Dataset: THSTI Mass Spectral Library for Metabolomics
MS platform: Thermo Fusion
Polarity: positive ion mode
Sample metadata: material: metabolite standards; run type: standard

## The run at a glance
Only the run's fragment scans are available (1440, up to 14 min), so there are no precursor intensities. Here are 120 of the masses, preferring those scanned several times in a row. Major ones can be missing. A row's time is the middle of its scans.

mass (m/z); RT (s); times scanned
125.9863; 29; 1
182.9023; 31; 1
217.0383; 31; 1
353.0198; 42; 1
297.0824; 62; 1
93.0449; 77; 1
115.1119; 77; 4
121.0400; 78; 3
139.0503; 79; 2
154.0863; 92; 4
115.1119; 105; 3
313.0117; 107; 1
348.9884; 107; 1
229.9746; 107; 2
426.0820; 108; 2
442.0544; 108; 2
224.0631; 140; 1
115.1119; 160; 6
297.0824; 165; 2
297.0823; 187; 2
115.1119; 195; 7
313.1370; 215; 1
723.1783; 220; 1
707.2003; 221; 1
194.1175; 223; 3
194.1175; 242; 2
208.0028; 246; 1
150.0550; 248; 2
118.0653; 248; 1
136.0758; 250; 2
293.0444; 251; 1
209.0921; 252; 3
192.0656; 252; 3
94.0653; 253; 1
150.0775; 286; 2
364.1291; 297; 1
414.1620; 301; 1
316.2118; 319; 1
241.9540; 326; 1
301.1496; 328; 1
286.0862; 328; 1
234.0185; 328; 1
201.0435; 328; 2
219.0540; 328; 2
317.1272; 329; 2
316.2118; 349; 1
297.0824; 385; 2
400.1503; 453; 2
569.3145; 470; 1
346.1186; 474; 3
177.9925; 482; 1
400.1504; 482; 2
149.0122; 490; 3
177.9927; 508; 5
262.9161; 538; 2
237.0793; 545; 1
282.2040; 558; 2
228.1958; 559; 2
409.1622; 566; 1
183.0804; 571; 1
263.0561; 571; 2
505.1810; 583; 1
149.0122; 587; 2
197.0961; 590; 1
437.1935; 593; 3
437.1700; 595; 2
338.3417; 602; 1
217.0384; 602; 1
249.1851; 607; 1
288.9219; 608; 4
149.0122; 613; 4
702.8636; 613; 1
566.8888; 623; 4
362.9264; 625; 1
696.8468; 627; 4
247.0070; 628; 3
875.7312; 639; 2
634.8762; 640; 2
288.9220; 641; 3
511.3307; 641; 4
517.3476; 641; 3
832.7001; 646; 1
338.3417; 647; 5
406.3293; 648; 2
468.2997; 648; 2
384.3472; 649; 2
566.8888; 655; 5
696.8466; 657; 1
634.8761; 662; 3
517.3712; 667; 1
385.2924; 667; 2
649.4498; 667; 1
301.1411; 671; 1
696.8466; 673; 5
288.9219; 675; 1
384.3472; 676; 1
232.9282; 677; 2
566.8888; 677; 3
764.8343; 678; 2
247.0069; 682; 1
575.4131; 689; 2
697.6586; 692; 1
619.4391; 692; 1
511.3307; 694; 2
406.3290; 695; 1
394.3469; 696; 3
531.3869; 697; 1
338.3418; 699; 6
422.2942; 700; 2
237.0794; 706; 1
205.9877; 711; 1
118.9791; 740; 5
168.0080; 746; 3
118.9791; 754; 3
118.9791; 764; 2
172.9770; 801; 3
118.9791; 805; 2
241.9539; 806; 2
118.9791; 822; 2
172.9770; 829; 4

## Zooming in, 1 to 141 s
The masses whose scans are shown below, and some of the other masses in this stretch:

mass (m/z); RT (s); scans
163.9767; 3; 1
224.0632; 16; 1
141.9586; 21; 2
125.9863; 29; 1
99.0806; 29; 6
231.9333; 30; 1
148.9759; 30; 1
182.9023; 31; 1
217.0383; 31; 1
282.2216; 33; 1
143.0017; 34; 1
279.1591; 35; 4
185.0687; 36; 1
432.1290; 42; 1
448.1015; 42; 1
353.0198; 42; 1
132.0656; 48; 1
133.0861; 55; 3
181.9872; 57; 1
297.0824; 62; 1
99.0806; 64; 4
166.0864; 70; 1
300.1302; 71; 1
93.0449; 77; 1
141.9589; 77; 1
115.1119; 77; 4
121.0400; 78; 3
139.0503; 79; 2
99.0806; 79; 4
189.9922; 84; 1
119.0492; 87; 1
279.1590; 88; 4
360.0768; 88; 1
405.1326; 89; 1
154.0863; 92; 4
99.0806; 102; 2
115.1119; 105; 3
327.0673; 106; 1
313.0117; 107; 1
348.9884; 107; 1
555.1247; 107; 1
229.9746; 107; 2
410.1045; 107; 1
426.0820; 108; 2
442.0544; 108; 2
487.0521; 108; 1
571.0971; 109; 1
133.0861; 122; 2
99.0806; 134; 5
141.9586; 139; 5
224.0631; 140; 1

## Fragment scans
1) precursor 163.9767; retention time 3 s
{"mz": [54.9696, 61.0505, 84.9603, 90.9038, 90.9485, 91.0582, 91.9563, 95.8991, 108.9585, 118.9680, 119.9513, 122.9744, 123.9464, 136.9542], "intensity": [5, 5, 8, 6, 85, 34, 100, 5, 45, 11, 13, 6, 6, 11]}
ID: Reads as inorganic or metal-containing ion.

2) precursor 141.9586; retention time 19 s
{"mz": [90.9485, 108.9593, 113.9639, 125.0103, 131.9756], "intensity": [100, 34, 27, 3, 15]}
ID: Reads as inorganic or metal-containing ion.

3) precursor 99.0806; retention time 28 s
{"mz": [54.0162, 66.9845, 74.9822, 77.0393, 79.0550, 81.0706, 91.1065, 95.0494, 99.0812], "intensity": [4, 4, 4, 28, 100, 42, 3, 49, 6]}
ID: C6H11O+; most likely C6H10O as [M+H]+. No structure assigned.

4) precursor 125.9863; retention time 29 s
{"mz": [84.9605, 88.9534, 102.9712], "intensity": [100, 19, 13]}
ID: Reads as inorganic or metal-containing ion.

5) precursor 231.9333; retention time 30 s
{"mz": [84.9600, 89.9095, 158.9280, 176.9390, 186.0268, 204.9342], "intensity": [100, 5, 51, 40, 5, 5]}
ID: Reads as inorganic or metal-containing ion.

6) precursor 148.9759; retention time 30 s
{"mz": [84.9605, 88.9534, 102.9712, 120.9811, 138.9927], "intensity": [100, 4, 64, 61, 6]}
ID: Reads as inorganic or metal-containing ion.

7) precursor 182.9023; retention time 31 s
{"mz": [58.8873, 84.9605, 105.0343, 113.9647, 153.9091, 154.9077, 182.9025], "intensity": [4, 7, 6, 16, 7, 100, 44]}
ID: Reads as inorganic or metal-containing ion.

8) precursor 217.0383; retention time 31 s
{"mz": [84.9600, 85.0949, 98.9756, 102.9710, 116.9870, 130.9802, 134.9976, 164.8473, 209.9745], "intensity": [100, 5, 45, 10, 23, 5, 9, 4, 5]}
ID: Reads as inorganic or metal-containing ion.

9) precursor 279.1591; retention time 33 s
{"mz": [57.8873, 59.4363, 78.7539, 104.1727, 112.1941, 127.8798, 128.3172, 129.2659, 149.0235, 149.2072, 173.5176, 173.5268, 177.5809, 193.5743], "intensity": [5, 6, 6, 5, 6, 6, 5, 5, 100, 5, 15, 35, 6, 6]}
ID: [M+H]+ of C16H22O4; a weak lead is Dibutyl phthalate, CCCCOC(=O)c1ccccc1C(=O)OCCCC or something close to it. Class: Benzene and substituted derivatives. This scan alone may not settle the call.
Peak assignments:
  149.0235 C8H5O3+ (loss of C8H18O)

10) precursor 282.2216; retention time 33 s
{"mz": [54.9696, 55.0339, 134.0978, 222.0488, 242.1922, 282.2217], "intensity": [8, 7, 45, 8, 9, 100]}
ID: Ion formula probably C20H28N+.

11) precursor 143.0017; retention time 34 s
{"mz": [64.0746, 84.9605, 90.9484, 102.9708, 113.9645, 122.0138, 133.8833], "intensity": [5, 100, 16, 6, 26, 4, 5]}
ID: Reads as inorganic or metal-containing ion.

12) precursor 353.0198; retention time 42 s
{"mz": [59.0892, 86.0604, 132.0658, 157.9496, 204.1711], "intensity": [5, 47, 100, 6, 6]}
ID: No confident formula. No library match.

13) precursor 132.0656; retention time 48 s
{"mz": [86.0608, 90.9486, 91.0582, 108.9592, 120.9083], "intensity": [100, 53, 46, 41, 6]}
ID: C5H10NO3+; most likely C5H9NO3 as [M+H]+. No structure assigned. Some main peaks are unassigned, so the spectrum may be mixed.

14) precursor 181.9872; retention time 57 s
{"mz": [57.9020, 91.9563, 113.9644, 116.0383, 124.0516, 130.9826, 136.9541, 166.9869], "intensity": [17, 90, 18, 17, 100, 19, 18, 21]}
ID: Reads as inorganic or metal-containing ion.

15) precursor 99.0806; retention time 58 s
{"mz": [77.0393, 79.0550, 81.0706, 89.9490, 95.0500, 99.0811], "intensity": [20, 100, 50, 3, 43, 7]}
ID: C6H11O+; most likely C6H10O as [M+H]+. No structure assigned.

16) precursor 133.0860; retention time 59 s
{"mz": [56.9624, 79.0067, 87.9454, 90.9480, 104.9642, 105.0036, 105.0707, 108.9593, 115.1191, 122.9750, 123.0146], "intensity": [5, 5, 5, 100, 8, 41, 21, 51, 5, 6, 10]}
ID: C6H13O3+; most likely C6H12O3 as [M+H]+. No structure assigned. Some main peaks are unassigned, so the spectrum may be mixed.

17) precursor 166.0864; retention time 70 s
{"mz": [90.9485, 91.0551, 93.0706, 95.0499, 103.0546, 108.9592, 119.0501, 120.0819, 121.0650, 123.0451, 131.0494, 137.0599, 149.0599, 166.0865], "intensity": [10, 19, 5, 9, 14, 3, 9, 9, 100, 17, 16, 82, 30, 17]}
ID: The ion is C9H12NO2+. Class: Tetrahydroisoquinolines.
Peak assignments:
  91.0551 C7H7+ (loss of C2H5NO2)
  93.0706 C7H9+ (loss of C2H3NO2)
  95.0499 C6H7O+ (loss of C3H5NO)
  103.0546 C8H7+ (loss of CH5NO2)
  119.0501 C8H7O+ (loss of CH5NO)
  120.0819 C8H10N+ (loss of CH2O2)
  121.0650 C8H9O+ (loss of CH3NO)
  123.0451 C7H7O2+ (loss of C2H5N)
  131.0494 C9H7O+ (loss of H2O + NH3)
  137.0599 C8H9O2+ (loss of CH3N)
  149.0599 C9H9O2+ (loss of NH3)
  166.0865 C9H12NO2+ (precursor)

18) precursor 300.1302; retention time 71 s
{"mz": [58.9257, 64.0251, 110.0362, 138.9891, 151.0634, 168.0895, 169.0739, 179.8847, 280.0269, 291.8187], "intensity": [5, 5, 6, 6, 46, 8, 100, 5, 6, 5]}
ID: C11H18N5O5+; most likely C11H17N5O5 as [M+H]+. No structure assigned. Class: Purine nucleosides.
Peak assignments:
  151.0634 C8H9NO2+•
  169.0739 C8H11NO3+•
Chance of each structure for C11H17N5O5 [M+H]+:
  0.10 CN1c2c(ncn2C2OC(CO)C(O)C2O)C(=O)NC1N
  0.07 CC1(N)N=C2C(=NCN2C2OC(CO)C(O)C2O)C(=O)N1
  0.83 something else

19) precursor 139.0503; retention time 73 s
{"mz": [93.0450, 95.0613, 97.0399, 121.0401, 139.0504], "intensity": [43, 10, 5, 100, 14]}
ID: [M+H]+ of C6H6N2O2, probably Urocanic acid, O=C(O)C=Cc1cnc[nH]1. Class: Azoles.
Peak assignments:
  93.0450 C5H5N2+ (loss of CH2O2)
  95.0613 C5H7N2+ (loss of CO2)
  97.0399 C4H5N2O+ (loss of C2H2O)
  121.0401 C6H5N2O+ (loss of H2O)
  139.0504 C6H7N2O2+ (precursor)
Chance of each structure for C6H6N2O2 [M+H]+:
  0.81 Urocanic acid, O=C(O)C=Cc1cnc[nH]1
  0.19 something else

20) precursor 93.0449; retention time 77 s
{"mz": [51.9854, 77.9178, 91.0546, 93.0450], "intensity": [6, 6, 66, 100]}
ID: The ion is C5H5N2+. Possibly formed in the source.

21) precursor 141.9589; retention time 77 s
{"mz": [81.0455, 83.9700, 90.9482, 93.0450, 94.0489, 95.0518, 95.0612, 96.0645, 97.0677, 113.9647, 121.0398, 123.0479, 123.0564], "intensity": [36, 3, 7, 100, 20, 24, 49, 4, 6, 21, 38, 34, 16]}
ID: Reads as inorganic or metal-containing ion. This scan alone may not settle the call.

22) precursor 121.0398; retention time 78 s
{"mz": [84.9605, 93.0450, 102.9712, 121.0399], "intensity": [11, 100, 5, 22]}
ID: Appears at about the same time as scan 19, and together they fit one molecule, C6H6N2O2, as [M+H]+ there and [M+H-H2O]+ here. The ion is then C6H5N2O+.
Peak assignments:
  93.0450 C5H5N2+ (loss of CO)
  121.0399 C6H5N2O+ (precursor)

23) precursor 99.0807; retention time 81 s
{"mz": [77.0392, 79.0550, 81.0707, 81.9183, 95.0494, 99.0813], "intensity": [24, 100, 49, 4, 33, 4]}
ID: C6H11O+; most likely C6H10O as [M+H]+. No structure assigned.

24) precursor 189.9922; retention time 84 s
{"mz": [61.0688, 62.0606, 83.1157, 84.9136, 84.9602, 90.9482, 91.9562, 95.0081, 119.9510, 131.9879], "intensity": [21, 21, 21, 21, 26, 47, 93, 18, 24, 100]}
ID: Reads as inorganic or metal-containing ion.

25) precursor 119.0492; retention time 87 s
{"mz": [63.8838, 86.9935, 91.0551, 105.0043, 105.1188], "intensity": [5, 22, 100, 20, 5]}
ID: The ion is C8H7O+. Possibly formed in the source.
Peak assignments:
  91.0551 C7H7+ (loss of CO)

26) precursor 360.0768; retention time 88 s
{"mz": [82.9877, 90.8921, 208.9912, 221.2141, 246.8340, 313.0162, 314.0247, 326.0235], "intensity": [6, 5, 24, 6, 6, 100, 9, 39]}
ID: No confident formula. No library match.

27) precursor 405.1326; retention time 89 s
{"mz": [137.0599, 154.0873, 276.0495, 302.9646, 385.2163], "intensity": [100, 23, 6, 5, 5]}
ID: Ion formula probably C19H22ClN4O4+.
Peak assignments:
  154.0873 C8H12NO2+

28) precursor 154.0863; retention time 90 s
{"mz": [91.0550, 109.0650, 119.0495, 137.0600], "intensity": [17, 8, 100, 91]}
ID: Putatively Dopamine (C8H11NO2, [M+H]+): c1cc(O)c(O)cc1CCN. Compound class: Phenols.
Peak assignments:
  91.0550 C7H7+ benzyl/tropylium
  109.0650 C7H9O+ (loss of CH3NO)
  119.0495 C8H7O+ (loss of H2O + NH3)
  137.0600 C8H9O2+ (loss of NH3)

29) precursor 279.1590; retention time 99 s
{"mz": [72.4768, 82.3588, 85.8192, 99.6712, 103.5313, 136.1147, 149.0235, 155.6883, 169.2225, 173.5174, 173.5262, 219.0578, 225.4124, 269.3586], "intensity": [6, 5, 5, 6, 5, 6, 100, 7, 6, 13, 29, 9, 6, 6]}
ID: C16H23O4+; most likely C16H22O4 as [M+H]+. No structure assigned. Class: Benzene and substituted derivatives.
Peak assignments:
  149.0235 C8H5O3+ (loss of C8H18O)

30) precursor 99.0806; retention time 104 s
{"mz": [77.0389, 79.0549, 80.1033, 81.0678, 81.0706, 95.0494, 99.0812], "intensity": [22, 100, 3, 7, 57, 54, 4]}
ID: C6H11O+; most likely C6H10O as [M+H]+. No structure assigned.

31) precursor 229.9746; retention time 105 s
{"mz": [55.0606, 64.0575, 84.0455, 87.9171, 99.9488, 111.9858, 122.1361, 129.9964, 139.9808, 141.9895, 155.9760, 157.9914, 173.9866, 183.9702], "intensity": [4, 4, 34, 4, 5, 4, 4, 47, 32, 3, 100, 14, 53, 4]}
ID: Reads as inorganic or metal-containing ion.

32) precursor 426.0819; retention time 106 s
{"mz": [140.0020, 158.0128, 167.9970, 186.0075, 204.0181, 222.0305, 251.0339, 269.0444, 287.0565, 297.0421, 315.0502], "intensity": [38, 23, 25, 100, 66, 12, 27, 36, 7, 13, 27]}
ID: Reads as metal adduct ion.

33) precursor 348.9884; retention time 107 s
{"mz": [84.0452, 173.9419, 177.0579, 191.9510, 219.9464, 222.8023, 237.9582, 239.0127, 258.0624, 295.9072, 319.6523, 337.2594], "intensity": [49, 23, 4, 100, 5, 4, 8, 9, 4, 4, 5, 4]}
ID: Reads as inorganic or metal-containing ion.

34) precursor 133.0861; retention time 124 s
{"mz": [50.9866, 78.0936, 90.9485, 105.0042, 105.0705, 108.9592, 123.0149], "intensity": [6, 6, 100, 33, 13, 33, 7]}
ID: C6H13O3+; most likely C6H12O3 as [M+H]+. No structure assigned. Some main peaks are unassigned, so the spectrum may be mixed.

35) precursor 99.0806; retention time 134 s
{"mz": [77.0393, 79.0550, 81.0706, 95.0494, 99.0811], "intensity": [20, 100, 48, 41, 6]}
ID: C6H11O+; most likely C6H10O as [M+H]+. No structure assigned.

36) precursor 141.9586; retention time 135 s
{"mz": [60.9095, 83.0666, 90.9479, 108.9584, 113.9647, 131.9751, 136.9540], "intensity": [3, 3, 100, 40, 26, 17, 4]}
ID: Reads as inorganic or metal-containing ion.

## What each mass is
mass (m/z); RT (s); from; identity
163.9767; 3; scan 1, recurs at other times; probably an inorganic or metal-containing ion (perhaps background, or a peak's tail)
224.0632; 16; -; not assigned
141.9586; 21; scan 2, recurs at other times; probably an inorganic or metal-containing ion (perhaps background, or a peak's tail)
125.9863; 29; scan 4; probably an inorganic or metal-containing ion
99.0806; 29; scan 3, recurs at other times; probably C6H10O [M+H]+ (perhaps background, or a peak's tail)
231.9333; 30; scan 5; probably an inorganic or metal-containing ion
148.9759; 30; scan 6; probably an inorganic or metal-containing ion
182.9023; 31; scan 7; probably an inorganic or metal-containing ion
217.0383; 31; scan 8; probably an inorganic or metal-containing ion
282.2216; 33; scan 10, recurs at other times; tentatively C20H28N+ (perhaps background, or a peak's tail)
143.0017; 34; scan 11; probably an inorganic or metal-containing ion
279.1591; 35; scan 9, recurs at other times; tentatively Dibutyl phthalate or an isomer, C16H22O4 [M+H]+, usually a lab contaminant (perhaps background, or a peak's tail)
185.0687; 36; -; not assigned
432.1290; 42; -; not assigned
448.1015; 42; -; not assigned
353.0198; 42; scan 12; not assigned
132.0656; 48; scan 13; probably C5H9NO3 [M+H]+ (the spectrum may be mixed)
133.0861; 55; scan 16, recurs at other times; probably C6H12O3 [M+H]+ (the spectrum may be mixed) (perhaps background, or a peak's tail)
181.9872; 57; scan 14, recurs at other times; probably an inorganic or metal-containing ion (perhaps background, or a peak's tail)
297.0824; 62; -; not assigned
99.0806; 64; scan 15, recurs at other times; probably C6H10O [M+H]+ (perhaps background, or a peak's tail)
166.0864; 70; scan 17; C9H12NO2+
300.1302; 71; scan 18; probably C11H17N5O5 [M+H]+
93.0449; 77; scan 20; probably C5H5N2+
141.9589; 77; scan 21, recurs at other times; probably an inorganic or metal-containing ion (perhaps background, or a peak's tail)
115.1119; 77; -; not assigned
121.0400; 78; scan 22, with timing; probably [M+H-H2O]+ of the molecule that gives 139.0503 (likely Urocanic acid)
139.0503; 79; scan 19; likely Urocanic acid, C6H6N2O2 [M+H]+
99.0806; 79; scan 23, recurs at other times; probably C6H10O [M+H]+ (perhaps background, or a peak's tail)
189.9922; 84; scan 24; probably an inorganic or metal-containing ion
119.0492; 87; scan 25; C8H7O+
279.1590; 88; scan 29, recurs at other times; probably C16H22O4 [M+H]+ (perhaps background, or a peak's tail)
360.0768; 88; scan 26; not assigned
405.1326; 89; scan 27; tentatively C19H22ClN4O4+
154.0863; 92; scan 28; putatively Dopamine, C8H11NO2 [M+H]+
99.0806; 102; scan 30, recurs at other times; probably C6H10O [M+H]+ (perhaps background, or a peak's tail)
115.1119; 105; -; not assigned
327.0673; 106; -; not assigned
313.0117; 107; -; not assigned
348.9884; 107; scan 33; probably an inorganic or metal-containing ion
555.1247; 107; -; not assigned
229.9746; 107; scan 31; probably an inorganic or metal-containing ion
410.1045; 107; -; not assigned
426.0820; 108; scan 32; probably a metal adduct ion
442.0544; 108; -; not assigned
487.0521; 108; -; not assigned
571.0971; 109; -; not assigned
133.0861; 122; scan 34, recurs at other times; probably C6H12O3 [M+H]+ (the spectrum may be mixed) (perhaps background, or a peak's tail)
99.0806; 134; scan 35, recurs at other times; probably C6H10O [M+H]+ (perhaps background, or a peak's tail)
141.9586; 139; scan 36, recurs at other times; probably an inorganic or metal-containing ion (perhaps background, or a peak's tail)
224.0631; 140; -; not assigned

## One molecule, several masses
- At 79 s, 2 masses probably come from one molecule, likely Urocanic acid (C6H6N2O2): 139.0503 [M+H]+ and 121.0400 [M+H-H2O]+.